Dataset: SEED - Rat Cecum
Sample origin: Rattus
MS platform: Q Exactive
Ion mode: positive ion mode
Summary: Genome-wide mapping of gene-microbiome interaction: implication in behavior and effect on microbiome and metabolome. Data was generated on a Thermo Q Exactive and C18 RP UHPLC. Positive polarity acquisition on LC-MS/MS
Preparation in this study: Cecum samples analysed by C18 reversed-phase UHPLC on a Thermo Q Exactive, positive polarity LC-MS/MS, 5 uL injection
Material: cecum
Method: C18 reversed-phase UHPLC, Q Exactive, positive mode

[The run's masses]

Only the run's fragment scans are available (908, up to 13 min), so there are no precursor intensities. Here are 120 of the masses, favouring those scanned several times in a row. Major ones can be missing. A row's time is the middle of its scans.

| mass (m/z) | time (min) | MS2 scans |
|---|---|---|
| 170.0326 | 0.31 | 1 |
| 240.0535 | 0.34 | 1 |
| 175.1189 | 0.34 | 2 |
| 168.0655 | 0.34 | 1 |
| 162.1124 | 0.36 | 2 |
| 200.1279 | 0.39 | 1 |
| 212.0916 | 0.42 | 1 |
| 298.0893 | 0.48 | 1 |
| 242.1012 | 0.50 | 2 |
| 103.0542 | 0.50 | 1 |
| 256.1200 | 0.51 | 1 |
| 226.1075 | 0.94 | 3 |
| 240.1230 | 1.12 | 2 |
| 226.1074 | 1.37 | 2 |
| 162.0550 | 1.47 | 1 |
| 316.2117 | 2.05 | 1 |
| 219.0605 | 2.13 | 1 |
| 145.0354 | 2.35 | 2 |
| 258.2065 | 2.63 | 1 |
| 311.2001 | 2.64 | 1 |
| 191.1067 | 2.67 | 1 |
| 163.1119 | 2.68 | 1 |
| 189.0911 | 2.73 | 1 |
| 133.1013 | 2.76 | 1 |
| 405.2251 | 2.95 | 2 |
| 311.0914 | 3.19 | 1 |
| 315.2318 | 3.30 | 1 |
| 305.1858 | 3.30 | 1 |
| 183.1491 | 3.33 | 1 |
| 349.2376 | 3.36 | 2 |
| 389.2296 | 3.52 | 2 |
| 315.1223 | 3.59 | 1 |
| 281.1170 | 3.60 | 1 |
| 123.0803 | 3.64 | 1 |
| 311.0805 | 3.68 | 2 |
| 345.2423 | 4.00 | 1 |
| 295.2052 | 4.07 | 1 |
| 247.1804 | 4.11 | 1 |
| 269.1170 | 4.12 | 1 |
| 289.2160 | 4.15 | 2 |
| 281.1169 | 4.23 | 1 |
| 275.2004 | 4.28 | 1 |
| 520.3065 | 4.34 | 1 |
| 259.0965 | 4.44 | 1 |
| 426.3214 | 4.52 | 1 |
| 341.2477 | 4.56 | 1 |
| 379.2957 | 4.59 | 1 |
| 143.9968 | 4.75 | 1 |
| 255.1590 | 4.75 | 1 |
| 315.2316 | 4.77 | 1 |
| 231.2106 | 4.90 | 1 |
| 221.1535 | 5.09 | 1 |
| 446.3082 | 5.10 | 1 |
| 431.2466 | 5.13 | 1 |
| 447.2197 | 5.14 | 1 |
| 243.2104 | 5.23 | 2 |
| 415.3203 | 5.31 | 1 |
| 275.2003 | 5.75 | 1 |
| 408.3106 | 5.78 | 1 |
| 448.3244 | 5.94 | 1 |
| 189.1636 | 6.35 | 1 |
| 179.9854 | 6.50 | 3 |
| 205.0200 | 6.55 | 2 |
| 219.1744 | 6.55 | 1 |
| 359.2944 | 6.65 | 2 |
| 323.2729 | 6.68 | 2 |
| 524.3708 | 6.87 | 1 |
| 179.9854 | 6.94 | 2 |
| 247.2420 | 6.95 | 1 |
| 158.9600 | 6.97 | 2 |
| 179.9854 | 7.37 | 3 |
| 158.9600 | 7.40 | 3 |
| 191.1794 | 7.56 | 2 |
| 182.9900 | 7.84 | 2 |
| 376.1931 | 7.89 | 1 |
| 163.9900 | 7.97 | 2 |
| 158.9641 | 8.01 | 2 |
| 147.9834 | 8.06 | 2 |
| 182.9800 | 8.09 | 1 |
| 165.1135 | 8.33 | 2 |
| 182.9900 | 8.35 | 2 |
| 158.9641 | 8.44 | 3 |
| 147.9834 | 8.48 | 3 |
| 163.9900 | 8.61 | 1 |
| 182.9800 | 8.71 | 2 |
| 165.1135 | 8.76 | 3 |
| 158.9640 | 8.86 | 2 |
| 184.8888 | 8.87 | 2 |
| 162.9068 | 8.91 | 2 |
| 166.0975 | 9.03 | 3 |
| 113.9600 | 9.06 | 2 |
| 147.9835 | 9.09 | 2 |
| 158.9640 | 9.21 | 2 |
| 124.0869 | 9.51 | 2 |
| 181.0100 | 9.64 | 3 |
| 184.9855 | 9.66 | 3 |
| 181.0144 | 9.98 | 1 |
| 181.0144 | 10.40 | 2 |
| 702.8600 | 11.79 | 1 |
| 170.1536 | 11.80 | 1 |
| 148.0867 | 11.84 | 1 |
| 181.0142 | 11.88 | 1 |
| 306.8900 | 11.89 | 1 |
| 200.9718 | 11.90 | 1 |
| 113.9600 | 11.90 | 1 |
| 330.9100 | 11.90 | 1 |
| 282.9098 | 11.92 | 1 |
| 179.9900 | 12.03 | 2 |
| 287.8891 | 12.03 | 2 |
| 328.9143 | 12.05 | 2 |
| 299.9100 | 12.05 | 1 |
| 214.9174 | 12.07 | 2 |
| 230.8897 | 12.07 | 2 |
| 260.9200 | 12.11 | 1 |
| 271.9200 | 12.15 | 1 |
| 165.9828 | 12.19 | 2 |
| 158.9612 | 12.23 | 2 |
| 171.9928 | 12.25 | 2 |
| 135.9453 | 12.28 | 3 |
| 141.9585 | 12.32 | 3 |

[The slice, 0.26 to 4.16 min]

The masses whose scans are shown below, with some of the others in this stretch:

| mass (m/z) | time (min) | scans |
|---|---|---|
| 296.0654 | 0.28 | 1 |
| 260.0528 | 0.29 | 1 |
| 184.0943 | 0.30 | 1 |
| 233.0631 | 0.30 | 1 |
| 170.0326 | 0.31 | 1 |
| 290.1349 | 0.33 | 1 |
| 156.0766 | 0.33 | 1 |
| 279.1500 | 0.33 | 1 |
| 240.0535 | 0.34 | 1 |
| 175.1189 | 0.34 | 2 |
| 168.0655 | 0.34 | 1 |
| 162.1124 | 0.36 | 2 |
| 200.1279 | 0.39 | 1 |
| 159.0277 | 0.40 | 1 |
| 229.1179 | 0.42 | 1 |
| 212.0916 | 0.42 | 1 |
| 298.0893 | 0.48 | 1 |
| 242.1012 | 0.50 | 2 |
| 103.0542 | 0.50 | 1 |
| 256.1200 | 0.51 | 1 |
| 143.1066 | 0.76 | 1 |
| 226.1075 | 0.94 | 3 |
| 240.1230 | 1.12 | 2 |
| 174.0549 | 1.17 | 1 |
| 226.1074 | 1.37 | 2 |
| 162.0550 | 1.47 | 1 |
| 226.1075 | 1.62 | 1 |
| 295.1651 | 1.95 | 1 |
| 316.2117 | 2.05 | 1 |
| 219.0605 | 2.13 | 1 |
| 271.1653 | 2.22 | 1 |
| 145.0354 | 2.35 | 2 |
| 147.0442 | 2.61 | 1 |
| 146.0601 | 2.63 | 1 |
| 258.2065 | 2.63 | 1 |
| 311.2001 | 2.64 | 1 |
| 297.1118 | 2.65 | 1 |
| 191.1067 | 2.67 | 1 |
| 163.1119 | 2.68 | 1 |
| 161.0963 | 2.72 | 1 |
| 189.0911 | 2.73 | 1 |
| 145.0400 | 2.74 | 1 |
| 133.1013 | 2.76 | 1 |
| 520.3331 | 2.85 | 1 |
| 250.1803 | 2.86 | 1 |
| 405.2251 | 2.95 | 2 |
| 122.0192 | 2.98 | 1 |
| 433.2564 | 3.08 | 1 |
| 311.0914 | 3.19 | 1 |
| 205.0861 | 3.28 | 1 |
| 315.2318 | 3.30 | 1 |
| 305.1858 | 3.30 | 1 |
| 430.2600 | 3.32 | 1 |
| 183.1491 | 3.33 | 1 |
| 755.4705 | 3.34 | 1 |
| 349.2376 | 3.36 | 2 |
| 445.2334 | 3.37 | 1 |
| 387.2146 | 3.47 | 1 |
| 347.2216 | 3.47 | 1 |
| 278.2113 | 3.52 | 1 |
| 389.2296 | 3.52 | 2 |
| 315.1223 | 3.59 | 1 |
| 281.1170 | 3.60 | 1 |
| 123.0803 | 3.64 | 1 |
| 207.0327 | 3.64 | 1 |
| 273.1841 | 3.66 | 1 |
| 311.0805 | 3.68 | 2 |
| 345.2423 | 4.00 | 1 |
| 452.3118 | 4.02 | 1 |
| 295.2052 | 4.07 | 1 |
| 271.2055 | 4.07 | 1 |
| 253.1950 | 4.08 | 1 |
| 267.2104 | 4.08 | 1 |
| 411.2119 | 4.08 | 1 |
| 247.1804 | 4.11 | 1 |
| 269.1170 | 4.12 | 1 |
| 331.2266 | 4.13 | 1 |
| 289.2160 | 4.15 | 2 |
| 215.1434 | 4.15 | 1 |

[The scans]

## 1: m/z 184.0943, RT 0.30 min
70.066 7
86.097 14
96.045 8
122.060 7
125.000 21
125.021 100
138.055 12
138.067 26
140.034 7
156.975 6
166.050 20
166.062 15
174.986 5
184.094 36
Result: [M+Na]+ of C7H15NO3; best candidate, uncertain: Carnitine, C[N+](C)(C)CC(O)CC(=O)O.
Assigned peaks: 70.066 C4H8N+; 86.097 C5H12N+ (C2H3NaO3 lost); 96.045 C5H6NO+; 125.021 C4H6NaO3+ (C3H9N lost); 184.094 precursor
Possible structures for C7H16NO3 [M+Na]+ (probability): Carnitine, C[N+](C)(C)CC(O)CC(=O)O (57%); none of these (43%)

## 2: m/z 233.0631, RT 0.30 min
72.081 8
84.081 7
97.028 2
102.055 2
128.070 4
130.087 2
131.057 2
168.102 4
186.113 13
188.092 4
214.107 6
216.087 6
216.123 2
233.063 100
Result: Fragments with one fitting formula: 128.070 C6H10NO2+, 102.055 C4H8NO2+, 97.028 C5H5O2+. No confident formula. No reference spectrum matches.

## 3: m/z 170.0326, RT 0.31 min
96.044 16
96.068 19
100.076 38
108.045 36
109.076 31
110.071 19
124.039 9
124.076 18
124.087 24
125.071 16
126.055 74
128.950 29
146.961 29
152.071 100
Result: Likely inorganic or metal-containing ion. A better scan would help confirm this.

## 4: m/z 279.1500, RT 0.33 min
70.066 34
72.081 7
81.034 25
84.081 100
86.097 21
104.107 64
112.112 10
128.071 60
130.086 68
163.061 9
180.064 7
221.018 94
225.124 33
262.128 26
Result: Fragments with one fitting formula: 130.086 C6H12NO2+, 128.071 C6H10NO2+, 112.112 C7H14N+, 104.107 C5H14NO+, 86.097 C5H12N+, 84.081 C5H10N+, 81.034 C5H5O+, 72.081 C4H10N+, 70.066 C4H8N+. Possible markers: 104.107 (choline), 86.097 (leucine or isoleucine immonium), 84.081 (lysine or pipecolate immonium). No confident formula. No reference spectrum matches.

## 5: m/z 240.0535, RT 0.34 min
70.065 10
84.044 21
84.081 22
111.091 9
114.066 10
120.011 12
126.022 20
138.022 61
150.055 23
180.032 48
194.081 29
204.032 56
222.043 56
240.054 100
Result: Best ion formula, uncertain: C7H14NO6S+. This spectrum alone may not be enough to confirm it.
Assigned peaks: 70.065 C4H8N+; 84.044 C4H6NO+; 84.081 C5H10N+; 120.011 C3H6NO2S+; 126.022 C2H8NO3S+; 138.022 C3H8NO3S+; 180.032 C5H10NO4S+ (C2H4O2 lost); 204.032 C7H10NO4S+ (2 H2O lost); 222.043 C7H12NO5S+ (H2O lost); 240.054 precursor
Possible structures for C7H15NO7S [M+H-H2O]+ (probability): O=CC(O)C(O)C(O)CNCCS(=O)(=O)O (in silico) (14%); none of these (86%)

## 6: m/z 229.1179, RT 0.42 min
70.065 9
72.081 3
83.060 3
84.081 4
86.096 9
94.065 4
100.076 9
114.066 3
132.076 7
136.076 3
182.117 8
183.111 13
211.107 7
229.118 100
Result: Composition C10H17N2O4+; not identified further.
Assigned peaks: 70.065 C4H8N+; 72.081 C4H10N+; 83.060 C4H7N2+; 84.081 C5H10N+; 86.096 C5H12N+; 94.065 C6H8N+; 100.076 C5H10NO+; 136.076 C8H10NO+ (C2H7NO3 lost); 211.107 C10H15N2O3+ (H2O lost); 229.118 precursor

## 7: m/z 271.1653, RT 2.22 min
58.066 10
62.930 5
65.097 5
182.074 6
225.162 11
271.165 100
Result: Best ion formula, uncertain: C13H23N2O4+. A better scan would help confirm this.

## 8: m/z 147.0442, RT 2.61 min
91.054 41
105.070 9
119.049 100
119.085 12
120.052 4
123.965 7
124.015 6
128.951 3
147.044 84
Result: Composition C9H7O2+; not identified further.
Assigned peaks: 91.054 C7H7+ (C2O2 lost); 119.049 C8H7O+ (CO lost); 147.044 precursor

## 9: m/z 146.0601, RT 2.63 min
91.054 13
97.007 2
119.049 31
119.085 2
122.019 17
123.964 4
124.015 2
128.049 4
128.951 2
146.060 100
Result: Composition C9H8NO+; not identified further.
Assigned peaks: 91.054 C7H7+ (C2HNO lost); 119.049 C8H7O+ (HCN lost); 128.049 C9H6N+ (H2O lost); 146.060 precursor

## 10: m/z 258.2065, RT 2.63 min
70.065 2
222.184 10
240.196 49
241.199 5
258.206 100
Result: Likely formula C14H27NO3 ([M+H]+, ion C14H28NO3+).
Assigned peaks: 70.065 C4H8N+; 222.184 C14H24NO+ (2 H2O lost); 240.196 C14H26NO2+ (H2O lost); 258.206 precursor
Possible structures for C14H27NO3 [M+H]+ (probability): CC1NC(CCCCCCCC(=O)O)CCC1O (21%); none of these (79%)

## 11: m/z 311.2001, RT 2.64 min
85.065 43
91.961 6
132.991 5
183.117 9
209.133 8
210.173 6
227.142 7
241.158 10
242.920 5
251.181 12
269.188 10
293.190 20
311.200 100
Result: Composition C21H27O2+; not identified further.
Assigned peaks: 85.065 C5H9O+; 183.117 C14H15+; 209.133 C16H17+; 241.158 C17H21O+ (C4H6O lost); 293.190 C21H25O+ (H2O lost); 311.200 precursor
Possible structures (probability): CC(=O)C1CC=C2C3=C(CCC21C)C1(C)CCC(=O)C=C1CC3 as [M+H]+ (26%); CC(=O)C1CCC2C3C=CC4=CC(=O)CCC4(C)C3C(O)CC12C as [M+H-H2O]+ (9%); 12ss-Hydroxy-pregna-4,6-dien-3,20-dion, CC(=O)C1CCC2C3C=CC4=CC(=O)CCC4(C)C3CC(O)C12C as [M+H-H2O]+ (8%); none of these (57%)

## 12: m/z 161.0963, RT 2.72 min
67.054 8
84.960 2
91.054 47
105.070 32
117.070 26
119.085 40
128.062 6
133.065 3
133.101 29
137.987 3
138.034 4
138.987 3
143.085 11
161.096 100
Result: Composition C11H13O+; not identified further.
Assigned peaks: 67.054 C5H7+ (C6H6O lost); 91.054 C7H7+ (C4H6O lost); 105.070 C8H9+ (C3H4O lost); 117.070 C9H9+ (C2H4O lost); 119.085 C9H11+ (C2H2O lost); 128.062 C10H8+•; 133.065 C9H9O+ (C2H4 lost); 133.101 C10H13+ (CO lost); 143.085 C11H11+ (H2O lost); 161.096 precursor

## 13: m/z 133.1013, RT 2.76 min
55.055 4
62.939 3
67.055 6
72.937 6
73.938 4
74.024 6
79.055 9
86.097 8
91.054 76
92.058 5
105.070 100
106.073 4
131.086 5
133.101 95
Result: Composition C10H13+; not identified further.
Assigned peaks: 67.055 C5H7+ (C5H6 lost); 79.055 C6H7+ (C4H6 lost); 91.054 C7H7+ (C3H6 lost); 105.070 C8H9+ (C2H4 lost); 133.101 precursor

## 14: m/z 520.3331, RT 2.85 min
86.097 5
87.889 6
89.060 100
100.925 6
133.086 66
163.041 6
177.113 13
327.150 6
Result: Best structure, with high confidence: undecaethylene glycol, OCCOCCOCCOCCOCCOCCOCCOCCOCCOCCOCCO (C22H46O12, [M+NH4]+).
Assigned peaks: 89.060 C4H9O2+ from *CCOCCO; 133.086 C6H13O3+ from *CCOCCOCCO; 177.113 C8H17O4+ from *CCOCCOCCOCCO
Possible structures for C22H46O12 [M+NH4]+ (probability): undecaethylene glycol, OCCOCCOCCOCCOCCOCCOCCOCCOCCOCCOCCO (94%); none of these (6%)

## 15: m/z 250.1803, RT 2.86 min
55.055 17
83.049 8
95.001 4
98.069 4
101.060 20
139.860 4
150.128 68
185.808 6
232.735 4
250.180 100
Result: Composition C15H24NO2+; not identified further.
Assigned peaks: 55.055 C4H7+; 83.049 C5H7O+; 101.060 C5H9O2+; 150.128 C10H16N+; 250.180 precursor

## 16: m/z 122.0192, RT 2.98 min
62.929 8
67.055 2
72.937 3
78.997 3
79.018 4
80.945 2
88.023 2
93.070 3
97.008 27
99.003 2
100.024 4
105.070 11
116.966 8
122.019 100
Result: No confident formula. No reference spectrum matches.

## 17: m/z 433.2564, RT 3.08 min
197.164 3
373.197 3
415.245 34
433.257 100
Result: Composition C23H38NaO6+; not identified further. A better scan would help confirm this.
Assigned peaks: 415.245 C23H36NaO5+ (H2O lost); 433.257 precursor

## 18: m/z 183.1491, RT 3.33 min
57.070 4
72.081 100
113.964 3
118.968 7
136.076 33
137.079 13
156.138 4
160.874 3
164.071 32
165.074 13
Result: Composition C10H19N2O+; not identified further.
Assigned peaks: 57.070 C4H9+; 72.081 C4H10N+; 156.138 C9H18NO+ (HCN lost)

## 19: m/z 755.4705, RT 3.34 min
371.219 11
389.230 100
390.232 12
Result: Composition C42H68NaO10+; not identified further.
Assigned peaks: 371.219 C21H32NaO4+; 389.230 C21H34NaO5+

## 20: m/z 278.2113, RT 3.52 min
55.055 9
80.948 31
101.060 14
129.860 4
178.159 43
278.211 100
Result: Composition C17H28NO2+; not identified further.
Assigned peaks: 55.055 C4H7+; 101.060 C5H9O2+; 178.159 C12H20N+; 278.211 precursor

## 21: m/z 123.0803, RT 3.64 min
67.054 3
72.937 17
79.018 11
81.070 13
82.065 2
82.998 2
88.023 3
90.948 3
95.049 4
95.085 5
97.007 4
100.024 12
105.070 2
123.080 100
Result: Likely formula C8H10O ([M+H]+, ion C8H11O+).

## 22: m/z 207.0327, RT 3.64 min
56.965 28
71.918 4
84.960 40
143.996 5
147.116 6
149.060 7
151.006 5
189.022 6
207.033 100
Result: Likely inorganic or metal-containing ion.

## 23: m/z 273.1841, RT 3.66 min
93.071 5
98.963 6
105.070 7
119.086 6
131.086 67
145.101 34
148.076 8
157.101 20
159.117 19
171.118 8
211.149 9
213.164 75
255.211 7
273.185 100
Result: Composition C18H25O2+; not identified further.
Assigned peaks: 93.071 C7H9+; 105.070 C8H9+; 119.086 C9H11+; 131.086 C10H11+; 145.101 C11H13+; 157.101 C12H13+; 159.117 C12H15+; 171.118 C13H15+; 211.149 C16H19+ (C2H6O2 lost); 213.164 C16H21+ (C2H4O2 lost); 273.185 precursor
Possible structures for C18H24O2 [M+H]+ (probability): CC1(CC(=O)O)CCCC2(C)c3ccccc3CCC12 (in silico) (9%); COC(=O)C1(C)CCCC2(C)c3ccccc3CCC12 (4%); Cc1ccc2c(c1)C1(C)CCCC(C)(C(=O)O)C1CC2 (3%); none of these (84%)

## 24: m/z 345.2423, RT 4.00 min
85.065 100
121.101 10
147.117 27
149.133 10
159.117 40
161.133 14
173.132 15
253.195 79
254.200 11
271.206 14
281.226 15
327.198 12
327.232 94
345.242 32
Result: Composition C22H33O3+; not identified further.
Assigned peaks: 85.065 C5H9O+; 121.101 C9H13+; 147.117 C11H15+; 149.133 C11H17+; 159.117 C12H15+; 161.133 C12H17+; 173.132 C13H17+; 253.195 C19H25+ (C3H8O3 lost); 271.206 C19H27O+ (C3H6O2 lost); 281.226 C21H29+ (CH2O2 + H2O lost); 327.232 C22H31O2+ (H2O lost); 345.242 precursor

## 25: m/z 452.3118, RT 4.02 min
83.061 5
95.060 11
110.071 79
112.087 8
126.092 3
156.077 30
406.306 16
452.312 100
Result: Likely formula C24H41N3O5 ([M+H]+, ion C24H42N3O5+).
Assigned peaks: 83.061 C4H7N2+; 95.060 C5H7N2+; 110.071 C5H8N3+; 112.087 C5H10N3+; 156.077 C6H10N3O2+; 406.306 C23H40N3O3+ (CH2O2 lost); 452.312 precursor
Possible structures for C24H41N3O5 [M+H]+ (probability): O=C(O)CCCCCCCCCCCCCCCCC(=O)NC(Cc1cnc[nH]1)C(=O)O (in silico) (9%); O=C(CCCCCCCC1OC1CCCCCCCCO)NC(Cc1cnc[nH]1)C(=O)O (in silico) (5%); none of these (86%)

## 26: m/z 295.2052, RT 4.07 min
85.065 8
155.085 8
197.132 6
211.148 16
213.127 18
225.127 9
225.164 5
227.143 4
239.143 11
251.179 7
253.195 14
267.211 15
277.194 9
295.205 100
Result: Composition C21H27O+; not identified further.
Assigned peaks: 85.065 C5H9O+; 155.085 C12H11+; 197.132 C15H17+ (C6H10O lost); 211.148 C16H19+ (C5H8O lost); 213.127 C15H17O+ (C6H10 lost); 225.127 C16H17O+ (C5H10 lost); 225.164 C17H21+ (C4H6O lost); 227.143 C16H19O+ (C5H8 lost); 239.143 C17H19O+ (C4H8 lost); 251.179 C19H23+ (C2H4O lost); 253.195 C19H25+ (C2H2O lost); 267.211 C20H27+ (CO lost); 277.194 C21H25+ (H2O lost); 295.205 precursor

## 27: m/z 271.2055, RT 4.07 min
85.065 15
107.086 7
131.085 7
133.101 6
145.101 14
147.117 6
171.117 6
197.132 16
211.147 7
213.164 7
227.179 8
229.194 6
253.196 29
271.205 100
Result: Composition C19H27O+; not identified further.
Assigned peaks: 85.065 C5H9O+; 107.086 C8H11+; 131.085 C10H11+; 133.101 C10H13+; 145.101 C11H13+; 147.117 C11H15+; 171.117 C13H15+; 197.132 C15H17+ (C4H10O lost); 211.147 C16H19+ (C3H8O lost); 213.164 C16H21+ (C3H6O lost); 227.179 C17H23+ (C2H4O lost); 229.194 C17H25+ (C2H2O lost); 253.196 C19H25+ (H2O lost); 271.205 precursor

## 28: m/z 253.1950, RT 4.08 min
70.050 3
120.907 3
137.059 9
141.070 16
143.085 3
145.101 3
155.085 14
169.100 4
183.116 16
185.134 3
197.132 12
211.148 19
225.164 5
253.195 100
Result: Composition C19H25+; not identified further.
Assigned peaks: 141.070 C11H9+; 143.085 C11H11+; 145.101 C11H13+; 155.085 C12H11+ (C7H14 lost); 169.100 C13H13+ (C6H12 lost); 183.116 C14H15+ (C5H10 lost); 197.132 C15H17+ (C4H8 lost); 211.148 C16H19+ (C3H6 lost); 225.164 C17H21+ (C2H4 lost); 253.195 precursor

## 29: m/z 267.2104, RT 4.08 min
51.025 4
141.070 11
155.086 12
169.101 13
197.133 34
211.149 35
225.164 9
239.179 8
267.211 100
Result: Composition C20H27+; not identified further.
Assigned peaks: 141.070 C11H9+; 155.086 C12H11+; 169.101 C13H13+ (C7H14 lost); 197.133 C15H17+ (C5H10 lost); 211.149 C16H19+ (C4H8 lost); 225.164 C17H21+ (C3H6 lost); 239.179 C18H23+ (C2H4 lost); 267.211 precursor

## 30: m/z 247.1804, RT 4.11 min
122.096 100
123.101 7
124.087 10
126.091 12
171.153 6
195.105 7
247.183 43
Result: Composition C15H23N2O+; not identified further.
Assigned peaks: 122.096 C8H12N+; 126.091 C7H12NO+; 247.183 precursor

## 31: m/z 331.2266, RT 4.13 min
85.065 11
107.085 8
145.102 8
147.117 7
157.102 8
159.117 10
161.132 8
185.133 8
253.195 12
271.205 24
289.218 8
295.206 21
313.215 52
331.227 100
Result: Composition C21H31O3+; not identified further.
Assigned peaks: 85.065 C5H9O+; 107.085 C8H11+; 145.102 C11H13+; 147.117 C11H15+; 157.102 C12H13+; 159.117 C12H15+; 161.132 C12H17+; 185.133 C14H17+; 253.195 C19H25+ (C2H6O3 lost); 271.205 C19H27O+ (C2H4O2 lost); 295.206 C21H27O+ (2 H2O lost); 313.215 C21H29O2+ (H2O lost); 331.227 precursor
Possible structures for C21H30O3 [M+H]+ (probability): 4beta,5beta-Epoxypregnane-3,20-dione, CC(=O)C1CCC2C3CCC45OC4C(=O)CCC5(C)C3CCC12C (20%); CC(=O)C1CCC2C3CC(=O)C4CC(=O)CCC4(C)C3CCC12C (12%); CC(=O)C1CCC2C3CCC4CC(=O)C(=O)CC4(C)C3CCC12C (12%); CC(=O)C1CCC2C3CCC4CC(=O)CCC4(C)C3CCC12C=O (7%); CC(=O)C1CCC2C3CCC4C(=O)C(=O)CCC4(C)C3CCC12C (6%); none of these (43%)

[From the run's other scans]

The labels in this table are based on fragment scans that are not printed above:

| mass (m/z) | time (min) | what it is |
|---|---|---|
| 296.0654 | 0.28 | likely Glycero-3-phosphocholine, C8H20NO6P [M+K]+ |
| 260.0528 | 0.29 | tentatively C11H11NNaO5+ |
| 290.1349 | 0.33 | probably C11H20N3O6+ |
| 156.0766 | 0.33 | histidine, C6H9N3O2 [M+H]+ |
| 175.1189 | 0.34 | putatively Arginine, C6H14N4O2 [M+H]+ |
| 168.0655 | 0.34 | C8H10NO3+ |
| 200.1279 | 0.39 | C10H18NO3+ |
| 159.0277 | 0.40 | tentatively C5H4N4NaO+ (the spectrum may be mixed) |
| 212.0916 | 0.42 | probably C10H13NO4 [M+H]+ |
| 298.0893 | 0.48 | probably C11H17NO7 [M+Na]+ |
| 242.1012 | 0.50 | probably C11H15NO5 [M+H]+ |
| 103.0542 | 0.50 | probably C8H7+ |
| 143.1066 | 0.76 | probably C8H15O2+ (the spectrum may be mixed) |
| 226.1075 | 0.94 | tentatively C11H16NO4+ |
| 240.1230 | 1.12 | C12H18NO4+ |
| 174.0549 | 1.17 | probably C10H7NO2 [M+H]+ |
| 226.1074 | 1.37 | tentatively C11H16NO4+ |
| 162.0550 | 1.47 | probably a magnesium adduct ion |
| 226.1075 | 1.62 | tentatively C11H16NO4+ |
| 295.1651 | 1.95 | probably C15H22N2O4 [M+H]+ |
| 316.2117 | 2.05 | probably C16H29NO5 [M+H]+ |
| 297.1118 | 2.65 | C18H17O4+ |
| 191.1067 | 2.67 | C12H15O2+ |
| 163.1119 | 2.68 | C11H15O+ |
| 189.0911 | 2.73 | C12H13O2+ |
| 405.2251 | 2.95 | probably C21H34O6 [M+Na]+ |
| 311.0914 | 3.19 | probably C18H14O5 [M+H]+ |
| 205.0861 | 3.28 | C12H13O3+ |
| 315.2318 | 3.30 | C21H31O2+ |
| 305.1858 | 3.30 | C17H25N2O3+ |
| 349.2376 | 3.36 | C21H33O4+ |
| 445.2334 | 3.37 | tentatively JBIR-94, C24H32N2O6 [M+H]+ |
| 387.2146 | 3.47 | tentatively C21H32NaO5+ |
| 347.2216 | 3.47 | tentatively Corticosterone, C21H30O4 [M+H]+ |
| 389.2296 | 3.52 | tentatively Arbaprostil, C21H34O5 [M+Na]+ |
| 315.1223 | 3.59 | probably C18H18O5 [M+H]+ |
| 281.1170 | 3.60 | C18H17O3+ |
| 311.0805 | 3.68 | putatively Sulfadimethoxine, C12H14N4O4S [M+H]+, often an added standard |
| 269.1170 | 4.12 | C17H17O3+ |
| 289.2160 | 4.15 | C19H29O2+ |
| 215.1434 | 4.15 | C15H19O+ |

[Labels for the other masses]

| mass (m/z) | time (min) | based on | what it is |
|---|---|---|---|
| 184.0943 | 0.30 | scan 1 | tentatively Carnitine, C7H15NO3 [M+Na]+ |
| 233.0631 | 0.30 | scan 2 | unknown |
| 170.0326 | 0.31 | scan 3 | probably an inorganic or metal-containing ion |
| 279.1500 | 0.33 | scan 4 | unknown |
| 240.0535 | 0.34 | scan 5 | tentatively C7H14NO6S+ |
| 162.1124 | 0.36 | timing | probably [M+H]+ of the molecule that gives 184.0943 (tentatively Carnitine) |
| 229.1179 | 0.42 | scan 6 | C10H17N2O4+ |
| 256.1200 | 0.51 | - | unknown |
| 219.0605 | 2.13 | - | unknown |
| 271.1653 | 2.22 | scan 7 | tentatively C13H23N2O4+ |
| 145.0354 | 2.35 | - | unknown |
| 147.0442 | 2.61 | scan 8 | C9H7O2+ |
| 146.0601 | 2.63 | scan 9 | C9H8NO+ |
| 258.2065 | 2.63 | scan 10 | probably C14H27NO3 [M+H]+ |
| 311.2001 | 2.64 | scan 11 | C21H27O2+ |
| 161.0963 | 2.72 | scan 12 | C11H13O+ |
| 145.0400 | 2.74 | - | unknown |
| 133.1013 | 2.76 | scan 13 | C10H13+ |
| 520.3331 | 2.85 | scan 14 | undecaethylene glycol, C22H46O12 [M+NH4]+, usually a lab contaminant |
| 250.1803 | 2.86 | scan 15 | C15H24NO2+ |
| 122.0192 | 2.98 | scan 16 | unknown |
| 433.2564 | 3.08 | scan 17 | probably C23H38NaO6+ |
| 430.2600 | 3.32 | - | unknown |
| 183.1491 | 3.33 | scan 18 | C10H19N2O+ |
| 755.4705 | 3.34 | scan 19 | C42H68NaO10+ |
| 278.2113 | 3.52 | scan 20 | C17H28NO2+ |
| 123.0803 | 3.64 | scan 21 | probably C8H10O [M+H]+ |
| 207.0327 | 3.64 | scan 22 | probably an inorganic or metal-containing ion |
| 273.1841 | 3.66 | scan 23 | C18H25O2+ |
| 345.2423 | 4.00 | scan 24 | C22H33O3+ |
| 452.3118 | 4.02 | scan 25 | probably C24H41N3O5 [M+H]+ |
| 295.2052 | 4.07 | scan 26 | C21H27O+ |
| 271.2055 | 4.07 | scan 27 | C19H27O+ |
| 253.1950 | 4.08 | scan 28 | C19H25+ |
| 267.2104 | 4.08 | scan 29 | C20H27+ |
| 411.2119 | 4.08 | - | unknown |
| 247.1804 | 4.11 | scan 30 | C15H23N2O+ |
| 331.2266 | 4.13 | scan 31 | C21H31O3+ |

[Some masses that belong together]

- At 0.30 min, 2 masses probably come from one molecule, tentatively Carnitine (C7H15NO3): 184.0943 [M+Na]+ and 162.1124 [M+H]+.